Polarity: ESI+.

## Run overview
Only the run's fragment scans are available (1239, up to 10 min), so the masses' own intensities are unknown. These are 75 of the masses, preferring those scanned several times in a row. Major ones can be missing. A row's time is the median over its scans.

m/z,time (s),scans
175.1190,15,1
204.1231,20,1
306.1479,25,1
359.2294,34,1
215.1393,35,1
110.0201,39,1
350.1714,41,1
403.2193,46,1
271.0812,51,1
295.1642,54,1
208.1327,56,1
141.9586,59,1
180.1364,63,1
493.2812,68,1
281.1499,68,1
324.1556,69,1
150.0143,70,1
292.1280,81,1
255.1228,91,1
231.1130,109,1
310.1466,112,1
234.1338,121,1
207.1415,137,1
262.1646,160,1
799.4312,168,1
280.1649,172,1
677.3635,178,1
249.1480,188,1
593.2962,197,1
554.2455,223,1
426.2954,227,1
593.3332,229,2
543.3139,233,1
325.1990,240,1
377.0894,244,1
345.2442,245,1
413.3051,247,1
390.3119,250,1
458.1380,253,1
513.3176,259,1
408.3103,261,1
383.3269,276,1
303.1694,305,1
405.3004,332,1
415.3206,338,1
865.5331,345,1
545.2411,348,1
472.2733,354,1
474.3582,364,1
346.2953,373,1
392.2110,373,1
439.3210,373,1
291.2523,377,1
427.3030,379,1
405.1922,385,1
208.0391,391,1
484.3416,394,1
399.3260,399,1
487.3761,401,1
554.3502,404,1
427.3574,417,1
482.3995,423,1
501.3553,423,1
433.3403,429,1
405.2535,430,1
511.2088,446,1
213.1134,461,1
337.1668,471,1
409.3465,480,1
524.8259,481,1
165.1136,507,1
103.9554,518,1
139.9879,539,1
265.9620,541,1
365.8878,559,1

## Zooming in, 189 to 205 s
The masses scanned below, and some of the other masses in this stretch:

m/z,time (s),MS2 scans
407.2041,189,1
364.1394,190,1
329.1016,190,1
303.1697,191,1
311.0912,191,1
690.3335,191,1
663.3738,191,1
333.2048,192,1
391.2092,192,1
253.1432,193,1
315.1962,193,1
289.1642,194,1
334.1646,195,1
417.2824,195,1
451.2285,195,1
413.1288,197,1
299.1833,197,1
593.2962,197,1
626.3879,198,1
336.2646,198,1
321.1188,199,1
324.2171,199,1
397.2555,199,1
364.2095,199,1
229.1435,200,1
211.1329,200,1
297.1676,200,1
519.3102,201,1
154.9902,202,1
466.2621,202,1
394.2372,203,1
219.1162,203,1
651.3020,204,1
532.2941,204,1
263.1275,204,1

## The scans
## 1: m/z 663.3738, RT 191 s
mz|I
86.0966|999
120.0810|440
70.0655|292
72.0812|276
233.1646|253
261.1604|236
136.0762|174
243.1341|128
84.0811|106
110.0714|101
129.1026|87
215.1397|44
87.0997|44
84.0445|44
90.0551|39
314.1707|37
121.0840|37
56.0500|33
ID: Small ions: 136.0762 C8H10NO+, 129.1026 C6H13N2O+, 120.0810 C8H10N+, 110.0714 C5H8N3+, 86.0966 C5H12N+, 84.0811 C5H10N+, 72.0812 C4H10N+, 70.0655 C4H8N+. Often a marker: 136.0762 (tyrosine immonium), 120.0810 (phenylalanine immonium), 86.0966 (leucine or isoleucine immonium); isomers are possible.

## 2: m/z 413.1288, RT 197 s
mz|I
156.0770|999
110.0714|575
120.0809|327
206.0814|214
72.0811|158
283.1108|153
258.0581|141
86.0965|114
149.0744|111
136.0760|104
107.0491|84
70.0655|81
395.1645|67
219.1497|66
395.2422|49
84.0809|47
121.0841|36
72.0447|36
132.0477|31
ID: Small ions: 156.0770 C6H10N3O2+, 136.0760 C8H10NO+, 120.0809 C8H10N+, 110.0714 C5H8N3+, 107.0491 C7H7O+, 86.0965 C5H12N+, 72.0811 C4H10N+, 70.0655 C4H8N+. Often a marker: 120.0809 (phenylalanine immonium), 110.0714 (histidine immonium); isomers are possible.

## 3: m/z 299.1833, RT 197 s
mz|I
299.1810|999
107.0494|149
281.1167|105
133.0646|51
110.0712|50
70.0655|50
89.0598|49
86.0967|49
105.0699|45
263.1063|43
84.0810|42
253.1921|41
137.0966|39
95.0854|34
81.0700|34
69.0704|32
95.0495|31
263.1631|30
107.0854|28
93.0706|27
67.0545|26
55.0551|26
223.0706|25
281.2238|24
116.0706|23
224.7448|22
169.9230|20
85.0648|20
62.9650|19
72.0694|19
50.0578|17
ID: Precursor loses 2 H2O to 263.1631. Small ions: 110.0712 C5H8N3+, 107.0854 C8H11+, 105.0699 C8H9+, 95.0854 C7H11+, 95.0495 C6H7O+, 93.0706 C7H9+, 89.0598 C4H9O2+, 86.0967 C5H12N+, 85.0648 C5H9O+, 84.0810 C5H10N+, 81.0700 C6H9+, 70.0655 C4H8N+, 69.0704 C5H9+, 67.0545 C5H7+. Often a marker: 110.0712 (histidine immonium), 89.0598 (polyethylene glycol unit), 86.0967 (leucine or isoleucine immonium); isomers are possible.

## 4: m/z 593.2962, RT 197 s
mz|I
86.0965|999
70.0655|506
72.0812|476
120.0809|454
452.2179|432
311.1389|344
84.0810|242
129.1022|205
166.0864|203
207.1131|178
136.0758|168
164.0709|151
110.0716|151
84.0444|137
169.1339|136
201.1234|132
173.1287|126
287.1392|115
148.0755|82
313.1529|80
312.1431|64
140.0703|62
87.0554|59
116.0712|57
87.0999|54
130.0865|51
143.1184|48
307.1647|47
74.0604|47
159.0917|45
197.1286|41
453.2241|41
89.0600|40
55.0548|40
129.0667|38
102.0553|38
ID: Small ions: 173.1287 C8H17N2O2+, 169.1339 C9H17N2O+, 136.0758 C8H10NO+, 130.0865 C6H12NO2+, 129.1022 C6H13N2O+, 120.0809 C8H10N+, 116.0712 C5H10NO2+, 87.0554 C3H7N2O+, 86.0965 C5H12N+, 84.0810 C5H10N+, 84.0444 C4H6NO+, 72.0812 C4H10N+, 70.0655 C4H8N+. Often a marker: 136.0758 (tyrosine immonium), 120.0809 (phenylalanine immonium), 86.0965 (leucine or isoleucine immonium); isomers are possible.

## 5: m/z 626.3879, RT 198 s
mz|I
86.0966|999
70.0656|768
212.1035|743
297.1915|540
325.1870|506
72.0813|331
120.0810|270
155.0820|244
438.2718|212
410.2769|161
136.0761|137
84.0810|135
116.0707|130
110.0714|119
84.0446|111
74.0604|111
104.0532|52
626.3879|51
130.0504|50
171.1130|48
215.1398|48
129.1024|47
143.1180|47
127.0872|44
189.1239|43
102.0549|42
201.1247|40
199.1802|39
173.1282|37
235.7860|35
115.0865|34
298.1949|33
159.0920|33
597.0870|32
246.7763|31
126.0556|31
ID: [M+H]+ of C29H51N7O8; a weak lead is CCC(C)C(NC(=O)CNC(=O)C(CC(C)C)NC(=O)C1CCCN1)C(=O)NC(C(=O)NCC(=O)NCC(=O)O)C(C)CC or something close to it.
Peaks: 626.3879 = precursor; 438.2718 = C21H36N5O5+; 215.1398 = C10H19N2O3+; 212.1035 = C9H14N3O3+; 189.1239 = C8H17N2O3+; 171.1130 = C8H15N2O2+; 155.0820 = C7H11N2O2+; 143.1180 = C7H15N2O+; 136.0761 = C8H10NO+; 130.0504 = C5H8NO3+; 129.1024 = C6H13N2O+; 127.0872 = C6H11N2O+; 120.0810 = C8H10N+; 116.0707 = C5H10NO2+; 110.0714 = C5H8N3+; 102.0549 = C4H8NO2+; 86.0966 = C5H12N+; 84.0810 = C5H10N+; 84.0446 = C4H6NO+; 74.0604 = C3H8NO+; 72.0813 = C4H10N+; 70.0656 = C4H8N+

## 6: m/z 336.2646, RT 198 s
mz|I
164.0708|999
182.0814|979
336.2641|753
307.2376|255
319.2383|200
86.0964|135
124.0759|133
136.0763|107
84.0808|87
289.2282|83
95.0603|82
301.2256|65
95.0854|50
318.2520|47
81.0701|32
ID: Precursor loses NH3 to 319.2383. Small ions: 136.0763 C8H10NO+, 124.0759 C7H10NO+, 95.0854 C7H11+, 95.0603 C5H7N2+, 86.0964 C5H12N+, 84.0808 C5H10N+.

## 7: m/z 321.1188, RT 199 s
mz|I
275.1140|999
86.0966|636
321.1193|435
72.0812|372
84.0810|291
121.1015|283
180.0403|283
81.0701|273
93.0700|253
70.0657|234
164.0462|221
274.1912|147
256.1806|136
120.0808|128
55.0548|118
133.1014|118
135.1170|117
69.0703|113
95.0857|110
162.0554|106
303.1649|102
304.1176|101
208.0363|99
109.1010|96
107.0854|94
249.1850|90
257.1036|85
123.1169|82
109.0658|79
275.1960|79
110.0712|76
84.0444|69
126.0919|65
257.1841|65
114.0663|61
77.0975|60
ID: C14H17N4O5+; most likely C14H16N4O5 as [M+H]+. No structure assigned. A better scan would help confirm this.
Peaks: 321.1193 = precursor; 304.1176 = C14H16N4O4+•; 275.1140 = C13H15N4O3+; 257.1036 = C13H13N4O2+; 208.0363 = C8H6N3O4+; 180.0403 = C7H6N3O3+; 164.0462 = C7H6N3O2+; 162.0554 = C9H8NO2+; 135.1170 = C10H15+; 133.1014 = C10H13+; 126.0919 = C7H12NO+; 121.1015 = C9H13+; 120.0808 = C8H10N+; 114.0663 = C4H8N3O+; 110.0712 = C5H8N3+; 109.1010 = C8H13+; 109.0658 = C7H9O+; 107.0854 = C8H11+; 95.0857 = C7H11+; 93.0700 = C7H9+; 86.0966 = C5H12N+; 84.0810 = C5H10N+; 84.0444 = C4H6NO+; 81.0701 = C6H9+; 72.0812 = C4H10N+; 70.0657 = C4H8N+; 69.0703 = C5H9+; 55.0548 = C4H7+

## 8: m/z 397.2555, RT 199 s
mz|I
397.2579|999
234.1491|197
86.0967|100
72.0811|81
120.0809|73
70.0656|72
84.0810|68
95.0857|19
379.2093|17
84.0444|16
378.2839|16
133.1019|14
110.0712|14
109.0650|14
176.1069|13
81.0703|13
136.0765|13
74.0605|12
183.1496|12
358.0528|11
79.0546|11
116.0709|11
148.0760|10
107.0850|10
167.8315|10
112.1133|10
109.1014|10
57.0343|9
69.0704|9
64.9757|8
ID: Small ions: 136.0765 C8H10NO+, 133.1019 C10H13+, 120.0809 C8H10N+, 116.0709 C5H10NO2+, 110.0712 C5H8N3+, 109.0650 C7H9O+, 107.0850 C8H11+, 95.0857 C7H11+, 86.0967 C5H12N+, 84.0810 C5H10N+, 84.0444 C4H6NO+, 81.0703 C6H9+, 79.0546 C6H7+, 74.0605 C3H8NO+, 72.0811 C4H10N+, 70.0656 C4H8N+. Often a marker: 120.0809 (phenylalanine immonium), 86.0967 (leucine or isoleucine immonium), 84.0810 (lysine or pipecolate immonium); isomers are possible. Formula candidates: C18H33N6O4+, score 0.14.

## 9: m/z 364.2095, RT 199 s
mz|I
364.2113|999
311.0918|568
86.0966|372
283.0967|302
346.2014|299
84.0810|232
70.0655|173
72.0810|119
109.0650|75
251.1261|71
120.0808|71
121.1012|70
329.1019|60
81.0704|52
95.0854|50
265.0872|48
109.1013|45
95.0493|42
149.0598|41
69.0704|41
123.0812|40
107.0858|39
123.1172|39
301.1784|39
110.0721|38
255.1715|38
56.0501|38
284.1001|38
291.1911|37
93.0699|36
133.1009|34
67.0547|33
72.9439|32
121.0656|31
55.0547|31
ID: Ion formula probably C18H31NNaO5+. A better scan would help confirm this.

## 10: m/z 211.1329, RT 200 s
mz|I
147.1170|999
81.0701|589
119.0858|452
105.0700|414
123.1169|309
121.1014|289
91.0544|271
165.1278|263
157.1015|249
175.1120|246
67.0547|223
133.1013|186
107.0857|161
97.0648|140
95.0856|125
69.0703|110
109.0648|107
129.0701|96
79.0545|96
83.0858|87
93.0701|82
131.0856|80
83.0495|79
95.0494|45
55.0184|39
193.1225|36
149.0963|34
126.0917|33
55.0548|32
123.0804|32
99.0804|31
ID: Tentatively the lipid FA 12:2;O2 (C12H20O4, [M+H-H2O]+).
Peaks: 175.1120 = C12H15O+; 165.1278 = C11H17O+; 157.1015 = C12H13+; 147.1170 = C11H15+; 133.1013 = C10H13+; 131.0856 = C10H11+; 129.0701 = C10H9+; 123.1169 = C9H15+; 121.1014 = C9H13+; 119.0858 = C9H11+; 109.0648 = C7H9O+; 107.0857 = C8H11+; 105.0700 = C8H9+; 97.0648 = C6H9O+; 95.0856 = C7H11+; 95.0494 = C6H7O+; 93.0701 = C7H9+; 91.0544 = C7H7+; 83.0858 = C6H11+; 83.0495 = C5H7O+; 81.0701 = C6H9+; 79.0545 = C6H7+; 69.0703 = C5H9+; 67.0547 = C5H7+

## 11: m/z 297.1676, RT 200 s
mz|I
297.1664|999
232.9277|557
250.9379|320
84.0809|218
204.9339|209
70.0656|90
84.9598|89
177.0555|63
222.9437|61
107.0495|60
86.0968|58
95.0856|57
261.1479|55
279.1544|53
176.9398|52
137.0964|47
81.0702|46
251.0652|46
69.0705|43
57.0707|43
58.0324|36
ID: Likely inorganic or metal-containing ion.

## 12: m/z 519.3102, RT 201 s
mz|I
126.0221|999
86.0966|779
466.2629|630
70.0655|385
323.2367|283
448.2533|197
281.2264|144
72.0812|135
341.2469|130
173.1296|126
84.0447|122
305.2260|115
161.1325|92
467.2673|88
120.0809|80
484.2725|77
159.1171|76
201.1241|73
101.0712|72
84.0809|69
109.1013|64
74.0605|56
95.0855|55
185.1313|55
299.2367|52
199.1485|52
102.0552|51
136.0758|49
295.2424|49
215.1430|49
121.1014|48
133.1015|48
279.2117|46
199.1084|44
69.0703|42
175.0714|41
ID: Ion formula probably C25H47N2O7S+.
Possible structures for C25H43NO7S [M+NH4]+ (probability): CC(CC(=O)NCCS(=O)(=O)O)C1CCC2C3C(O)C(O)C4CC(O)CCC4(C)C3CCC12C (in silico) 0.11; none of these 0.89
Peaks: 484.2725 = C25H42NO6S+; 466.2629 = C25H40NO5S+; 448.2533 = C25H38NO4S+; 341.2469 = C23H33O2+; 295.2424 = C22H31+; 281.2264 = C21H29+; 279.2117 = C21H27+; 215.1430 = C15H19O+; 201.1241 = C9H17N2O3+; 199.1485 = C15H19+; 199.1084 = C9H15N2O3+; 175.0714 = C6H11N2O4+; 173.1296 = C8H17N2O2+; 161.1325 = C12H17+; 159.1171 = C12H15+; 136.0758 = C8H10NO+; 133.1015 = C10H13+; 126.0221 = C2H8NO3S+; 121.1014 = C9H13+; 120.0809 = C8H10N+; 109.1013 = C8H13+; 102.0552 = C4H8NO2+; 101.0712 = C4H9N2O+; 95.0855 = C7H11+; 86.0966 = C5H12N+; 84.0809 = C5H10N+; 84.0447 = C4H6NO+; 74.0605 = C3H8NO+; 72.0812 = C4H10N+; 70.0655 = C4H8N+; 69.0703 = C5H9+

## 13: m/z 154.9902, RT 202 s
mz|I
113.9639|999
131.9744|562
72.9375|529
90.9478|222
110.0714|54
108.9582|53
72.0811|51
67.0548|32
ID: Likely inorganic or metal-containing ion.

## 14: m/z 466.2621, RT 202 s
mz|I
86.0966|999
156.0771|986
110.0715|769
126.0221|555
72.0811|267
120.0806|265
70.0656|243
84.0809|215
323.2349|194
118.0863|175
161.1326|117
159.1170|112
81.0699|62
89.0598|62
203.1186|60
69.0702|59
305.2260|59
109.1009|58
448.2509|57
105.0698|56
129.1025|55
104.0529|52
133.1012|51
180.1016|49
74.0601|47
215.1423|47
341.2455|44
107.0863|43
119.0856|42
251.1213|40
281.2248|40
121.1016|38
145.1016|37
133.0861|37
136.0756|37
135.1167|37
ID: Ion formula C25H40NO5S+; adduct and structure open. A better scan would help confirm this.
Peaks: 448.2509 = C25H38NO4S+; 305.2260 = C23H29+; 215.1423 = C15H19O+; 180.1016 = C10H14NO2+; 161.1326 = C12H17+; 159.1170 = C12H15+; 133.1012 = C10H13+; 126.0221 = C2H8NO3S+; 120.0806 = C8H10N+; 119.0856 = C9H11+; 118.0863 = C5H12NO2+; 109.1009 = C8H13+; 107.0863 = C8H11+; 105.0698 = C8H9+; 104.0529 = C4H10NS+; 86.0966 = C5H12N+; 84.0809 = C5H10N+; 81.0699 = C6H9+; 74.0601 = C3H8NO+; 72.0811 = C4H10N+; 70.0656 = C4H8N+; 69.0702 = C5H9+

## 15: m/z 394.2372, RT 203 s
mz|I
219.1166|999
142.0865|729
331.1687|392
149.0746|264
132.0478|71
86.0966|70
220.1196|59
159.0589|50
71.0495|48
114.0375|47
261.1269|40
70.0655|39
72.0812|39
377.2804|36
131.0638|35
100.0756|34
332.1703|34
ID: Formula candidates: C25H32NO3+, score 0.56; C17H36N3O5S+, score 0.38. Top candidate: [M+H]+ of C25H31NO3. Under C25H32NO3+: peaks explained: 331.1687 C23H23O2+, 261.1269 C19H17O+, 219.1166 C17H15+, 142.0865 C7H12NO2+, 86.0966 C5H12N+, 71.0495 C4H7O+.

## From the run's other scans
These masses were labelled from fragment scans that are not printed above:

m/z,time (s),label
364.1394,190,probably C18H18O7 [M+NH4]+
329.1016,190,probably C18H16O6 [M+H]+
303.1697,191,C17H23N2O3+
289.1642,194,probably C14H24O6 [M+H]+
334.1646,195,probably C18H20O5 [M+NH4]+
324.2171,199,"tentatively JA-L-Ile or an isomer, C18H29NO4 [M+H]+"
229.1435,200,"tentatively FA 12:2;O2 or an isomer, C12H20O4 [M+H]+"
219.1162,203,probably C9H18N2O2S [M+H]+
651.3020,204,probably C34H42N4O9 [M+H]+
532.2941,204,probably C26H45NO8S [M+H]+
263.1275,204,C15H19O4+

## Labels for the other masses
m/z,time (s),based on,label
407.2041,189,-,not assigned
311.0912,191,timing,probably [M+H-H2O]+ of the molecule that gives 329.1016 (C18H16O6)
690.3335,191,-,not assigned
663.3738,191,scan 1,not assigned
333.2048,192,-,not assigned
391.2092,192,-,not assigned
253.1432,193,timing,probably [M+H-2H2O]+ of the molecule that gives 289.1642 (C14H24O6)
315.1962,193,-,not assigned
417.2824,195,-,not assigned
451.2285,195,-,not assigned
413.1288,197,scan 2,not assigned
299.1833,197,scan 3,not assigned
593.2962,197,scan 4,not assigned
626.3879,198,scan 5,"tentatively CCC(C)C(NC(=O)CNC(=O)C(CC(C)C)NC(=O)C1CCCN1)C(=O)NC(C(=O)NCC(=O)NCC(=O)O)C(C)CC or an isomer, C29H51N7O8 [M+H]+"
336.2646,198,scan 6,not assigned
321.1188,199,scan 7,probably C14H16N4O5 [M+H]+
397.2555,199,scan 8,not assigned
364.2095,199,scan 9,tentatively C18H31NNaO5+
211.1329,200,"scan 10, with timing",probably [M+H-H2O]+ of the molecule that gives 229.1435 (tentatively FA 12:2;O2 or an isomer)
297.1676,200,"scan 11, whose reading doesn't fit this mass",not assigned
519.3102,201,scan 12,tentatively C25H47N2O7S+
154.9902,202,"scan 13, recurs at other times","probably an inorganic or metal-containing ion (perhaps background, or a peak's tail)"
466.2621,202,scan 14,probably C25H40NO5S+
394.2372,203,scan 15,not assigned

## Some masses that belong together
- At 190 s, 2 masses probably come from one molecule, C18H16O6: 329.1016 [M+H]+ and 311.0912 [M+H-H2O]+.
- At 194 s, 2 masses probably come from one molecule, C14H24O6: 289.1642 [M+H]+ and 253.1432 [M+H-2H2O]+.
- At 200 s, 2 masses probably come from one molecule, tentatively FA 12:2;O2 or an isomer (C12H20O4): 229.1435 [M+H]+ and 211.1329 [M+H-H2O]+.